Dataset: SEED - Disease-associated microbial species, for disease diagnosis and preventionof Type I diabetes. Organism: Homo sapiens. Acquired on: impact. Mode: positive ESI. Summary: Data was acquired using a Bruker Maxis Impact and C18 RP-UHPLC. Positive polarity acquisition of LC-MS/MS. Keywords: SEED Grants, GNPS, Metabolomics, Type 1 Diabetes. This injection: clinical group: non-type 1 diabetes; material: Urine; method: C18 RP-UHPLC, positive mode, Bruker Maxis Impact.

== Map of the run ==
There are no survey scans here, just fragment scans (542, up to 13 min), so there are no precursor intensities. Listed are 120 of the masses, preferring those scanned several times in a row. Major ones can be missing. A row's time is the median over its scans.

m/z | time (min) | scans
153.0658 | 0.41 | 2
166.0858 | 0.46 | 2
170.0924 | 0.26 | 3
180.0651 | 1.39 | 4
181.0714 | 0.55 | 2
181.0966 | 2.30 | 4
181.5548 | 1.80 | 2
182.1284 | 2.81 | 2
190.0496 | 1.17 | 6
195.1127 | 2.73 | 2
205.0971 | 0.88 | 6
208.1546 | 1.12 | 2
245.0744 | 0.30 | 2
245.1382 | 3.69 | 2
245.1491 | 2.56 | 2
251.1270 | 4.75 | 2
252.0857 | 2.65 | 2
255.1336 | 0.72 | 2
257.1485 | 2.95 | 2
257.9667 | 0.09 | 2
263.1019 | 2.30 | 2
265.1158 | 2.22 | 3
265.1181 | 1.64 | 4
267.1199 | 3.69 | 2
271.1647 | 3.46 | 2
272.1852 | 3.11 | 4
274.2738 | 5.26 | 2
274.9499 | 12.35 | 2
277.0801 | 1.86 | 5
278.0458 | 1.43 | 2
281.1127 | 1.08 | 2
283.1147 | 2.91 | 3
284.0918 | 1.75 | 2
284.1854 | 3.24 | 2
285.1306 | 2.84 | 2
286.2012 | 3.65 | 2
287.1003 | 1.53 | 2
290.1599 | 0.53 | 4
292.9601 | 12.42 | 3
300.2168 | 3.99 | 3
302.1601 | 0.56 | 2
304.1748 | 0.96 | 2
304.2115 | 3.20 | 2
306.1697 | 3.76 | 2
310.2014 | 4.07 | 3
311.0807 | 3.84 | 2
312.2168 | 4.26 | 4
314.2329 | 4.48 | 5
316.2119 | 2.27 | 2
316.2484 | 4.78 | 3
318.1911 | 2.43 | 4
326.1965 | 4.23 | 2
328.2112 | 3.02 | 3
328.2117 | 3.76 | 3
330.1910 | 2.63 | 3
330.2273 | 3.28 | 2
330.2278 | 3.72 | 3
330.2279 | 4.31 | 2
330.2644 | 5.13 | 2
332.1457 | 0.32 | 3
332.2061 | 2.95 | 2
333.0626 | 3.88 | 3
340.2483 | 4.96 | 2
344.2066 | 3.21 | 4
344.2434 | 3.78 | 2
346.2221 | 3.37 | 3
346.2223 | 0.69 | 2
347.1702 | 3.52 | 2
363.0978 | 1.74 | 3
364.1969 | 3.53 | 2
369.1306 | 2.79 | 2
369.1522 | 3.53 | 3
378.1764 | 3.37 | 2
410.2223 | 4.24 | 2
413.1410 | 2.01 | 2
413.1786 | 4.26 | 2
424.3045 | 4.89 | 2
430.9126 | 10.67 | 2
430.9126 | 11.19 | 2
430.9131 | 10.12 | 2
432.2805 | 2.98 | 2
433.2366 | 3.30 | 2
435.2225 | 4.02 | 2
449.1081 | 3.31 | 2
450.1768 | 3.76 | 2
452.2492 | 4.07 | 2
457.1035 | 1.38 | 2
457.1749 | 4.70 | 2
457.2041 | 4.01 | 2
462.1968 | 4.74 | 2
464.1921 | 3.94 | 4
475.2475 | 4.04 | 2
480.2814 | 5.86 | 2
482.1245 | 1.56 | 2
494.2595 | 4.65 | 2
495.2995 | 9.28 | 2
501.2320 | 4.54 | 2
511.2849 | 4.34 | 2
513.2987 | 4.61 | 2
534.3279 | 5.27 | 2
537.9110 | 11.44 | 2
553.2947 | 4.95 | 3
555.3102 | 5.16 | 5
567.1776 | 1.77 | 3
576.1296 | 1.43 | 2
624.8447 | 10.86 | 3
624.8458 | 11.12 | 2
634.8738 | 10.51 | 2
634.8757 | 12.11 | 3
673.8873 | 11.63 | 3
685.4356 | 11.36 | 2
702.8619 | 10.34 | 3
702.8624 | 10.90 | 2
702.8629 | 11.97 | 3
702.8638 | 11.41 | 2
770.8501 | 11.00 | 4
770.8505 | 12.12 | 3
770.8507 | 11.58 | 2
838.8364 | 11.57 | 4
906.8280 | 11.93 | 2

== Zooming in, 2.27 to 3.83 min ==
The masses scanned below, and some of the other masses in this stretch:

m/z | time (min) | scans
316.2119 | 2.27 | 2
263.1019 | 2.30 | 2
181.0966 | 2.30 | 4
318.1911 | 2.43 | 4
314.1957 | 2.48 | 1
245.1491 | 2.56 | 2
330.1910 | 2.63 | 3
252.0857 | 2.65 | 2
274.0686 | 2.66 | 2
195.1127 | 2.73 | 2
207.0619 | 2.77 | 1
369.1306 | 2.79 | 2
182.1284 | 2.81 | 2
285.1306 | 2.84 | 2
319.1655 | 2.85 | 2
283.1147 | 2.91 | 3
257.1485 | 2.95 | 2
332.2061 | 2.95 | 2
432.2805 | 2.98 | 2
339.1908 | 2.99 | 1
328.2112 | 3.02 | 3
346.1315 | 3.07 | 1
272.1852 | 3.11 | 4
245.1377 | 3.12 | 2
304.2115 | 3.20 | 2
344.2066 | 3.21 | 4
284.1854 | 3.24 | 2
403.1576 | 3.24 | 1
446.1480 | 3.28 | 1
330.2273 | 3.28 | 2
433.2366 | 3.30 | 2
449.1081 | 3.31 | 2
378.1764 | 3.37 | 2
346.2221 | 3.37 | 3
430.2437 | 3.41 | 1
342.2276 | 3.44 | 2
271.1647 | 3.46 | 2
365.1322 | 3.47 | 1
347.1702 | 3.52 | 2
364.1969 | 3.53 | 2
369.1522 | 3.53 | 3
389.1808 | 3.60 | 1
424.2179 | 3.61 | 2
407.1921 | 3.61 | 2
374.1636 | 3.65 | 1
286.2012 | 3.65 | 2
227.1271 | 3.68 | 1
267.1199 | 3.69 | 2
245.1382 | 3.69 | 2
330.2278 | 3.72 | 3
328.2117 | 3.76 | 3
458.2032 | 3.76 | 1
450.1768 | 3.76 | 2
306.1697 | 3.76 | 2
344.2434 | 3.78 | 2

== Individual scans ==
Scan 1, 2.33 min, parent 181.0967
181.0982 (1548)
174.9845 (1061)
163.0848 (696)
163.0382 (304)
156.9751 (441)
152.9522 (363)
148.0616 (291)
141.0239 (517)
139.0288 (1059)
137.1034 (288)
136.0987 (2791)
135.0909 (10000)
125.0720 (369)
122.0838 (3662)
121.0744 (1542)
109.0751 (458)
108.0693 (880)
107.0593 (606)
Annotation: Composition C9H13N2O2+; not identified further. Estimated probability 0.91.
Peak formulas, by exact mass:
  181.0982 precursor
  163.0848 C9H11N2O+ (H2O lost)
  135.0909 C8H11N2+ (CH2O2 lost)
  121.0744 C7H9N2+ (C2H4O2 lost)
  109.0751 C6H9N2+ (C3H4O2 lost)
  107.0593 C6H7N2+ (C3H6O2 lost)

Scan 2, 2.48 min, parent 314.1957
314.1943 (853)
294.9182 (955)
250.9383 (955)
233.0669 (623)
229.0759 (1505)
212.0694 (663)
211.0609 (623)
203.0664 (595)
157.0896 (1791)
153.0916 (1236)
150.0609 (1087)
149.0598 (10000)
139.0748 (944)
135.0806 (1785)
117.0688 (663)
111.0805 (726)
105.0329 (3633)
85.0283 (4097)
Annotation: Level 3: CAR 9:2;O | C16H27NO5 | [M+H]+.
Peak formulas, by exact mass:
  314.1943 precursor
  153.0916 C9H13O2+
  149.0598 C9H9O2+
  139.0748 C8H11O2+
  135.0806 C9H11O+
  117.0688 C9H9+
  111.0805 C7H11O+
  105.0329 C7H5O+
  85.0283 C4H5O2+

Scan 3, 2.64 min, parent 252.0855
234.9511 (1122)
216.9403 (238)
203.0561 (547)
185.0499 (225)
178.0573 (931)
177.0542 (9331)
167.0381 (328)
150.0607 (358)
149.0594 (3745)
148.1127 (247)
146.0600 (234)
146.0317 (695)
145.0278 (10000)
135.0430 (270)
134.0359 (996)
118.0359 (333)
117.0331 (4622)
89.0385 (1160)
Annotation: Composition C12H14NO5+; not identified further. Estimated probability 0.99.
Peak formulas, by exact mass:
  177.0542 C10H9O3+ (C2H5NO2 lost)
  149.0594 C9H9O2+
  145.0278 C9H5O2+
  117.0331 C8H5O+
  89.0385 C7H5+

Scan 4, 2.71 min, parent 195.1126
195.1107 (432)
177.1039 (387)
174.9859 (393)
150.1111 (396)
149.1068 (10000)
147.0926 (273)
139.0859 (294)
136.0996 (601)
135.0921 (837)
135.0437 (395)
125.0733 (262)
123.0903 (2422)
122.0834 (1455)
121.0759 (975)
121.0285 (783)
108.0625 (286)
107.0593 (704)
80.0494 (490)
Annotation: C10H15N2O2+; most likely C10H14N2O2 as [M+H]+. No structure assigned. Estimated probability 0.89.
Peak formulas, by exact mass:
  195.1107 precursor
  149.1068 C9H13N2+ (CH2O2 lost)
  135.0921 C8H11N2+ (C2H4O2 lost)
  123.0903 C7H11N2+ (C3H4O2 lost)
  121.0759 C7H9N2+ (C3H6O2 lost)
  121.0285 C7H5O2+ (C3H10N2 lost)
  107.0593 C6H7N2+ (C4H8O2 lost)
  80.0494 C5H6N+

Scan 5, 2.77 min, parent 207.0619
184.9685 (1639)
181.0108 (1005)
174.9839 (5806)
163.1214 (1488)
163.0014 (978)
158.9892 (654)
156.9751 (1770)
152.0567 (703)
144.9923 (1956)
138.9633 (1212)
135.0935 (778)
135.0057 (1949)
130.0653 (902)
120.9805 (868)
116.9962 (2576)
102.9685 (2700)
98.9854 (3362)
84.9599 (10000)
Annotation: Tentative composition C9H12NaO4+. Another ion of the same compound would help confirm this. Some main peaks are unassigned, so the spectrum may be mixed.

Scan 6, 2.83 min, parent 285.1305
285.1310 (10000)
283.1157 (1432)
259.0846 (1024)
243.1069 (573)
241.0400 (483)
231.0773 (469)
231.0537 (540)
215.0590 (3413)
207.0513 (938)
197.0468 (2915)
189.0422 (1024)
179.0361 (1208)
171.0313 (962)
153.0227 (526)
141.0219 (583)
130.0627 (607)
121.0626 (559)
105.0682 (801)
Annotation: Precursor loses C6H12O6 to 105.0682.

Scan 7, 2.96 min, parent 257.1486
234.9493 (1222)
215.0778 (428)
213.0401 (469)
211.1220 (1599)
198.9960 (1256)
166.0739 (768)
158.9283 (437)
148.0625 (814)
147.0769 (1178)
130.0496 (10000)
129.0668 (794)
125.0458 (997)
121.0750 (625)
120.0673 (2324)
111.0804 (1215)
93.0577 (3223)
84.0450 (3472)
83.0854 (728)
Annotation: Tentative composition C12H21N2O4+. Estimated probability 0.60.
Peak formulas, by exact mass:
  147.0769 C5H11N2O3+
  130.0496 C5H8NO3+
  129.0668 C5H9N2O2+
  121.0750 C7H9N2+
  111.0804 C7H11O+
  84.0450 C4H6NO+
  83.0854 C6H11+
Possible structures for C12H20N2O4 [M+H]+ (probability):
  5-amino-2-(hept-2-enoylamino)-5-oxopentanoic acid, CCCCC=CC(=O)NC(CCC(N)=O)C(=O)O (in silico) (0.11)
  N(2)-[(2E)-3-methylhex-2-enoyl]-glutamine, CCCC(C)=CC(=O)NC(CCC(N)=O)C(=O)O (0.04)
  other (0.85)

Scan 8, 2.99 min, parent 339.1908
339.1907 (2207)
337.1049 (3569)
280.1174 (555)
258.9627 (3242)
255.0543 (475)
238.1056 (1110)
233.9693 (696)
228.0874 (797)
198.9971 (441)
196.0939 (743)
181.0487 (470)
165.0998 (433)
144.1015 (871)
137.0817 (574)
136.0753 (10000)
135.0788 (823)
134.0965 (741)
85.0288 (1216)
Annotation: Tentative composition C17H27N2O5+. Estimated probability 0.55.
Peak formulas, by exact mass:
  339.1907 precursor
  280.1174 C14H18NO5+ (C3H9N lost)
  238.1056 C12H16NO4+
  228.0874 C10H14NO5+
  181.0487 C9H9O4+
  144.1015 C7H14NO2+
  137.0817 C5H13O4+
  136.0753 C8H10NO+
  135.0788 C9H11O+
  134.0965 C9H12N+
  85.0288 C4H5O2+

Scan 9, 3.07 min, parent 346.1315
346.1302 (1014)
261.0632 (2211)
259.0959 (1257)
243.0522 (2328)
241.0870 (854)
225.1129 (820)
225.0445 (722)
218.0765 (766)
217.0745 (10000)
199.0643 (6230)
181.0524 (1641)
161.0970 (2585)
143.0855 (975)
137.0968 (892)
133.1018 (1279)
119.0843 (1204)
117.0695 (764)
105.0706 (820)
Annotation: Formula candidates: C15H24NO6S+ 0.28; C18H20NO6+ 0.17.

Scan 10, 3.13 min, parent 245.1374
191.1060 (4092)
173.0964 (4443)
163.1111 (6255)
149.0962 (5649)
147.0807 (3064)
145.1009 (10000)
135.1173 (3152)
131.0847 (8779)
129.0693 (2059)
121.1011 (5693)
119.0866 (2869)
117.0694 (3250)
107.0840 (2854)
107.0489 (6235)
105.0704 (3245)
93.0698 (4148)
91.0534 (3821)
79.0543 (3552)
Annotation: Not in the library, but it fragments like 12-hydroxyjasmonic acid (O=C(O)CC1CCC(=O)C1CC=CCCO) offset by +18.0106 = +H2O. Ion formula C12H21O5+. The scaffold is a hypothesis.
Peak formulas, by exact mass:
  191.1060 C12H15O2+ (3 H2O lost)
  173.0964 C12H13O+
  163.1111 C11H15O+
  149.0962 C10H13O+
  147.0807 C10H11O+
  145.1009 C11H13+
  135.1173 C10H15+
  131.0847 C10H11+
  129.0693 C10H9+
  121.1011 C9H13+
  119.0866 C9H11+
  117.0694 C9H9+
  107.0840 C8H11+
  107.0489 C7H7O+
  105.0704 C8H9+
  93.0698 C7H9+
  91.0534 C7H7+
  79.0543 C6H7+

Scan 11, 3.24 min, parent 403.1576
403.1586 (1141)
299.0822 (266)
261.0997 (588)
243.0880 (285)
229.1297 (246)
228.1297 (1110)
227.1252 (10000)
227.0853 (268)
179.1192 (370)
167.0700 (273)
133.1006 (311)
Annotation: Composition C16H28NaO10+; not identified further. Estimated probability 0.95.
Peak formulas, by exact mass:
  403.1586 precursor
  261.0997 C11H17O7+
  227.1252 C10H20NaO4+

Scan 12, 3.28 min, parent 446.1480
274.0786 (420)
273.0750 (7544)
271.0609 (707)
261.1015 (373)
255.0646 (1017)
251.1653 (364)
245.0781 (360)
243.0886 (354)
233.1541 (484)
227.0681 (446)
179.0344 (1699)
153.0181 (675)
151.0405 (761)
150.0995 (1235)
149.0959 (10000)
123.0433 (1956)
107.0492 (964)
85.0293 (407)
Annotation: Formula candidates: C21H25N3O6P+ 0.10.

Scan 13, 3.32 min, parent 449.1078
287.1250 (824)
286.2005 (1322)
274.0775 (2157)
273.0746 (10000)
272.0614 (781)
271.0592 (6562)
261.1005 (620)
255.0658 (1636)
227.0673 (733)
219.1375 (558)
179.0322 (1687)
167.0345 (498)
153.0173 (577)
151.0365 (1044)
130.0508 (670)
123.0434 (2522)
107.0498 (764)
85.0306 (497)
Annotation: Composition C21H21O11+; not identified further. Estimated probability 0.99.
Peak formulas, by exact mass:
  287.1250 C17H19O4+
  273.0746 C15H13O5+
  271.0592 C15H11O5+
  255.0658 C15H11O4+
  179.0322 C9H7O4+
  167.0345 C8H7O4+
  153.0173 C7H5O4+
  123.0434 C7H7O2+
  107.0498 C7H7O+

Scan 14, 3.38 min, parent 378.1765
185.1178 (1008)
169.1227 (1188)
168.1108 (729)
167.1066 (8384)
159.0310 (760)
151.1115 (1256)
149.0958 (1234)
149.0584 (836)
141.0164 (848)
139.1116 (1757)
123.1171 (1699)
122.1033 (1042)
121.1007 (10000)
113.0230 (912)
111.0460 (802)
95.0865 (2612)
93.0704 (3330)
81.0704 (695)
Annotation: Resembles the [M+NH4]+ spectrum of [(2S,3R,4S,5S,6R)-3,4,5-trihydroxy-6-(hydroxymethyl)oxan-2-yl] (2E,6E)-8-hydroxy-2,6-dimethylocta-2,6-dienoate (CC(=CCO)CCC=C(C)C(=O)OC1OC(CO)C(O)C(O)C1O, m/z 364.1966); the precursor differs by +O -H2. Likely C16H24O9, observed as [M+NH4]+. The link is tentative.
Peak formulas, by exact mass:
  185.1178 C10H17O3+
  167.1066 C10H15O2+
  149.0958 C10H13O+
  141.0164 C6H5O4+
  139.1116 C9H15O+
  123.1171 C9H15+
  121.1007 C9H13+
  95.0865 C7H11+
  93.0704 C7H9+
  81.0704 C6H9+

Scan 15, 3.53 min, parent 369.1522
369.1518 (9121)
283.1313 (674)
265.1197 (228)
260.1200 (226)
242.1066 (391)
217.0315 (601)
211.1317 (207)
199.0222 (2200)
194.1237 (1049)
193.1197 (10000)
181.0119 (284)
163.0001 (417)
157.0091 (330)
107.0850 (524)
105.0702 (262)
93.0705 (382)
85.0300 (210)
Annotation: C16H26NaO8+; most likely C16H26O8 as [M+Na]+. No structure assigned. Estimated probability 0.91.
Peak formulas, by exact mass:
  369.1518 precursor
  193.1197 C10H18NaO2+
  163.0001 C6H4NaO4+
  107.0850 C8H11+

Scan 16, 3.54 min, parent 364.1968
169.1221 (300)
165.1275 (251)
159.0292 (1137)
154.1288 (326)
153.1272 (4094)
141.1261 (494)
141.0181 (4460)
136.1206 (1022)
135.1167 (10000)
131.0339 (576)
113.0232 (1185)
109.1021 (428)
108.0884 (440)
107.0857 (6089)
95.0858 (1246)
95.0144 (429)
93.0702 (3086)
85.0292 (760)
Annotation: Appears at about the same time as scan 15, and the two masses fit one molecule, C16H26O8, as [M+Na]+ there and [M+NH4]+ here. So this ion is probably C16H30NO8+.
Peak formulas, by exact mass:
  159.0292 C6H7O5+
  153.1272 C10H17O+
  141.1261 C9H17O+
  141.0181 C6H5O4+
  135.1167 C10H15+
  131.0339 C5H7O4+
  113.0232 C5H5O3+
  109.1021 C8H13+
  107.0857 C8H11+
  95.0858 C7H11+
  95.0144 C5H3O2+
  93.0702 C7H9+
  85.0292 C4H5O2+

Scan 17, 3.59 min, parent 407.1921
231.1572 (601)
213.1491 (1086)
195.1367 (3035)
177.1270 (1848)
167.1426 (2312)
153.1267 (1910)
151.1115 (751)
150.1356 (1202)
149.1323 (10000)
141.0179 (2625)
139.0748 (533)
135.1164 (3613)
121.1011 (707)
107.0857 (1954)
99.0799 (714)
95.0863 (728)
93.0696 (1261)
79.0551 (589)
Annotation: C18H31O10+; most likely C18H30O10 as [M+H]+. No structure assigned. Estimated probability 0.94.
Peak formulas, by exact mass:
  231.1572 C12H23O4+
  213.1491 C12H21O3+
  195.1367 C12H19O2+
  177.1270 C12H17O+
  167.1426 C11H19O+
  153.1267 C10H17O+
  151.1115 C10H15O+
  149.1323 C11H17+
  141.0179 C6H5O4+
  139.0748 C8H11O2+
  135.1164 C10H15+
  121.1011 C9H13+
  107.0857 C8H11+
  99.0799 C6H11O+
  95.0863 C7H11+
  93.0696 C7H9+
  79.0551 C6H7+

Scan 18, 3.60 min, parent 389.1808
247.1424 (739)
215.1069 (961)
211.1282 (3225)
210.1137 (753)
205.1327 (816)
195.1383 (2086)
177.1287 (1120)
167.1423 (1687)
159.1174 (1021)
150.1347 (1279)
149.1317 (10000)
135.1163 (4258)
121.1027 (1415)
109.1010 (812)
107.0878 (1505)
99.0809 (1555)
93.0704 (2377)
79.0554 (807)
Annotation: Comes out with scan 17, and together they fit one molecule, C18H30O10, as [M+H]+ there and [M+H-H2O]+ here. The ion is then C18H29O9+.
Peak formulas, by exact mass:
  195.1383 C12H19O2+
  177.1287 C12H17O+
  167.1423 C11H19O+
  159.1174 C12H15+
  149.1317 C11H17+
  135.1163 C10H15+
  121.1027 C9H13+
  109.1010 C8H13+
  99.0809 C6H11O+
  93.0704 C7H9+
  79.0554 C6H7+

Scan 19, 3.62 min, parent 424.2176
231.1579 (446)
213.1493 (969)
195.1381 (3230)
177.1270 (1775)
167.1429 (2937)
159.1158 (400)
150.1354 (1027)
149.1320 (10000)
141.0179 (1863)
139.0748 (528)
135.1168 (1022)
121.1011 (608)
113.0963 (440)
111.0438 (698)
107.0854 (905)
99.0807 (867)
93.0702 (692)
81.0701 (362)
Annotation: Appears at about the same time as scan 17, and the two masses fit one molecule, C18H30O10, as [M+H]+ there and [M+NH4]+ here. The ion is then C18H34NO10+.
Peak formulas, by exact mass:
  231.1579 C12H23O4+
  213.1493 C12H21O3+
  195.1381 C12H19O2+
  177.1270 C12H17O+
  167.1429 C11H19O+
  149.1320 C11H17+
  141.0179 C6H5O4+
  139.0748 C8H11O2+
  135.1168 C10H15+
  121.1011 C9H13+
  113.0963 C7H13O+
  111.0438 C6H7O2+
  107.0854 C8H11+
  99.0807 C6H11O+
  93.0702 C7H9+

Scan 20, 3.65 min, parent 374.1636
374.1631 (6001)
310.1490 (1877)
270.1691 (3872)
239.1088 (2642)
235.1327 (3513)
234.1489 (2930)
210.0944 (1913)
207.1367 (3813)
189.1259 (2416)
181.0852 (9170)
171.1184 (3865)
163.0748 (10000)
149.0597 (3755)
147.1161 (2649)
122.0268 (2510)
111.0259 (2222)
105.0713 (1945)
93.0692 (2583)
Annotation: Tentative composition C17H28NO6S+. Estimated probability 0.79.
Peak formulas, by exact mass:
  374.1631 precursor
  310.1490 C16H24NO3S+ (CH2O2 + H2O lost)
  270.1691 C14H24NO4+
  235.1327 C14H19O3+
  234.1489 C14H20NO2+
  210.0944 C11H16NOS+
  207.1367 C13H19O2+
  189.1259 C13H17O+
  181.0852 C10H13O3+
  163.0748 C10H11O2+
  149.0597 C9H9O2+
  147.1161 C11H15+
  122.0268 C3H8NO2S+
  111.0259 C6H7S+
  93.0692 C7H9+

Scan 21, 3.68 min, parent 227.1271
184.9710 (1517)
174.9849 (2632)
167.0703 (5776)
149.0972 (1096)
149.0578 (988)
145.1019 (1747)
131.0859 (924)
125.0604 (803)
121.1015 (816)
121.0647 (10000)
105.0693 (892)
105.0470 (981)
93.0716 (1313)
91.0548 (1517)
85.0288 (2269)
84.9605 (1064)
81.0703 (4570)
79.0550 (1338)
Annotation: Composition C12H19O4+; not identified further. Possibly formed in the source. Estimated probability 0.98.
Peak formulas, by exact mass:
  167.0703 C9H11O3+ (C3H8O lost)
  149.0972 C10H13O+ (C2H6O3 lost)
  149.0578 C9H9O2+
  145.1019 C11H13+
  131.0859 C10H11+
  125.0604 C7H9O2+
  121.1015 C9H13+
  121.0647 C8H9O+
  105.0693 C8H9+
  93.0716 C7H9+
  91.0548 C7H7+
  85.0288 C4H5O2+
  81.0703 C6H9+
  79.0550 C6H7+

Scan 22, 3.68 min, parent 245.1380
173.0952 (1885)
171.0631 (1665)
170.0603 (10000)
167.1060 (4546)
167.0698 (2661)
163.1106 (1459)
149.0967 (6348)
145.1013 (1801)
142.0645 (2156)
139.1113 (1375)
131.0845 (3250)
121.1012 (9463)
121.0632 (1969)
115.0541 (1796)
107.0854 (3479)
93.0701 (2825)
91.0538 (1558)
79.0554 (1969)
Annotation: C12H21O5+; most likely C12H20O5 as [M+H]+. No structure assigned. Estimated probability 0.96.
Peak formulas, by exact mass:
  173.0952 C12H13O+
  167.1060 C10H15O2+ (C2H6O3 lost)
  167.0698 C9H11O3+
  163.1106 C11H15O+
  149.0967 C10H13O+
  145.1013 C11H13+
  139.1113 C9H15O+
  131.0845 C10H11+
  121.1012 C9H13+
  121.0632 C8H9O+
  115.0541 C9H7+
  107.0854 C8H11+
  93.0701 C7H9+
  91.0538 C7H7+
  79.0554 C6H7+

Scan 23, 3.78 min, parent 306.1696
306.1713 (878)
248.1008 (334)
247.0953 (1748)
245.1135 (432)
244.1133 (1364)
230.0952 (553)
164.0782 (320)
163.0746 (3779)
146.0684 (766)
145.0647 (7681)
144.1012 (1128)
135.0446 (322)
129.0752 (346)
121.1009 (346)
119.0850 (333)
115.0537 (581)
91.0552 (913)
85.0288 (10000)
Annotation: Composition C17H24NO4+; not identified further. Estimated probability 1.00.
Peak formulas, by exact mass:
  306.1713 precursor
  247.0953 C14H15O4+ (C3H9N lost)
  163.0746 C10H11O2+
  145.0647 C10H9O+
  144.1012 C7H14NO2+
  115.0537 C9H7+
  91.0552 C7H7+
  85.0288 C4H5O2+

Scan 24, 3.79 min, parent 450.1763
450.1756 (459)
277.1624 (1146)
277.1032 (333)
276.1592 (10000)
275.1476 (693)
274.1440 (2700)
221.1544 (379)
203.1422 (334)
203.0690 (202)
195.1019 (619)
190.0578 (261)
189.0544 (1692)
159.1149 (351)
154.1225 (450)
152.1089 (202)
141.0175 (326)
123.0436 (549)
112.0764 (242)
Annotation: C22H28NO9+; most likely C22H27NO9 as [M+H]+. No structure assigned. Estimated probability 0.74.
Peak formulas, by exact mass:
  450.1756 precursor
  276.1592 C16H22NO3+
  274.1440 C16H20NO3+
  195.1019 C11H15O3+
  189.0544 C11H9O3+
  154.1225 C9H16NO+
  123.0436 C7H7O2+
Possible structures for C22H27NO9 [M+H]+ (probability):
  O=C(O)C1OC(Oc2cc(C=CC=CC(=O)N3CCCCC3)ccc2O)C(O)C(O)C1O (0.28)
  O=C(O)C1OC(Oc2ccc(C=CC=CC(=O)N3CCCCC3)cc2O)C(O)C(O)C1O (in silico) (0.09)
  other (0.63)

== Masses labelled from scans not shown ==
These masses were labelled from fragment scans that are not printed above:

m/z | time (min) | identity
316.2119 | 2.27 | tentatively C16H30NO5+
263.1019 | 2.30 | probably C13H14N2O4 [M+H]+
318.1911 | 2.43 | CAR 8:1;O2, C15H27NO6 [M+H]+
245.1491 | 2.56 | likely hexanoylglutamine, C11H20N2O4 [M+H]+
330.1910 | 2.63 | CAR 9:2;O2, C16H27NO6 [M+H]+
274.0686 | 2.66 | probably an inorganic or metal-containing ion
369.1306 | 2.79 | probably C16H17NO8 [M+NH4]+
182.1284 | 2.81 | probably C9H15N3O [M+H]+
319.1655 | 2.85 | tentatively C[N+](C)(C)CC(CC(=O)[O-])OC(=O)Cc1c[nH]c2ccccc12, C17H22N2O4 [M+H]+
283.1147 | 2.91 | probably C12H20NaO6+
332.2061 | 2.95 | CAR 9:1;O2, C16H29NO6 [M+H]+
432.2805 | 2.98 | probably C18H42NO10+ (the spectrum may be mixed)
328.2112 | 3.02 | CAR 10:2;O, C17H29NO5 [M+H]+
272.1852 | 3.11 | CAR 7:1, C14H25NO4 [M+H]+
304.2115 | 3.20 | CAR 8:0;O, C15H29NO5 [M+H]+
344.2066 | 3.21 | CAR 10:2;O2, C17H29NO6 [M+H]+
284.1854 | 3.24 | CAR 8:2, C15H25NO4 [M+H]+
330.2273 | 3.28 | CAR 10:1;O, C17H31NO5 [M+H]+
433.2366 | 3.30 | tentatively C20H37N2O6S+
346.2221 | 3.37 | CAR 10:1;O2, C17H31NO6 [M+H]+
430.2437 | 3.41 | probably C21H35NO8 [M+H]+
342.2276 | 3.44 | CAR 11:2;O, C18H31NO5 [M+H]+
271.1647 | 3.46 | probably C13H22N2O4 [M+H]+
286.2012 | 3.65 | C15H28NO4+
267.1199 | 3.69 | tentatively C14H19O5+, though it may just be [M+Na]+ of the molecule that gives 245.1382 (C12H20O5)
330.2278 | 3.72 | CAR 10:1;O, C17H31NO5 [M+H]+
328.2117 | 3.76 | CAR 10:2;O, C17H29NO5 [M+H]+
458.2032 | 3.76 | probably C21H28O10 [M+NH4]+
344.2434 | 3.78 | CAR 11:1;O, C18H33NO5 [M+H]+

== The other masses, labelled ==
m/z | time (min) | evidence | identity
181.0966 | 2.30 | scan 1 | C9H13N2O2+
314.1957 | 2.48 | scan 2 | CAR 9:2;O, C16H27NO5 [M+H]+
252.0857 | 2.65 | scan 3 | C12H14NO5+
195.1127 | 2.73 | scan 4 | probably C10H14N2O2 [M+H]+
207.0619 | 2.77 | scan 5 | tentatively C9H12NaO4+ (the spectrum may be mixed)
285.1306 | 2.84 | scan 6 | unknown
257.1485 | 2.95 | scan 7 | tentatively C12H21N2O4+
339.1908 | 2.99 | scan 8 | tentatively C17H27N2O5+
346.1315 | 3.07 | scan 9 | unknown
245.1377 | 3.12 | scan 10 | C12H21O5+
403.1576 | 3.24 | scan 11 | C16H28NaO10+
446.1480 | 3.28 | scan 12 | unknown
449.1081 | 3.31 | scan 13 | C21H21O11+
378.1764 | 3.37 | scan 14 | probably C16H24O9 [M+NH4]+
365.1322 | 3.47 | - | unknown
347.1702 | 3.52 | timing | probably [M+H]+ of the molecule that gives 364.1969 (C16H26O8)
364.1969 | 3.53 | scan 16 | probably C16H26O8 [M+NH4]+
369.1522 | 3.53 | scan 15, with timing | probably [M+Na]+ of the molecule that gives 364.1969 (C16H26O8)
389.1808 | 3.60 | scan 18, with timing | probably [M+H-H2O]+ of the molecule that gives 407.1921 (C18H30O10)
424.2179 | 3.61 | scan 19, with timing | probably [M+NH4]+ of the molecule that gives 407.1921 (C18H30O10)
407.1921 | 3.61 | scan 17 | probably C18H30O10 [M+H]+
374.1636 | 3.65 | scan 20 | tentatively C17H28NO6S+
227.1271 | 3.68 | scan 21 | C12H19O4+
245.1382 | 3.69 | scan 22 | probably C12H20O5 [M+H]+
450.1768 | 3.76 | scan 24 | probably C22H27NO9 [M+H]+
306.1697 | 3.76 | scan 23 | C17H24NO4+

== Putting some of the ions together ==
- At 3.53 min, 3 masses probably come from one molecule, C16H26O8: 364.1969 [M+NH4]+, 347.1702 [M+H]+ and 369.1522 [M+Na]+.
- At 3.61 min, 3 masses probably come from one molecule, C18H30O10: 407.1921 [M+H]+, 424.2179 [M+NH4]+ and 389.1808 [M+H-H2O]+.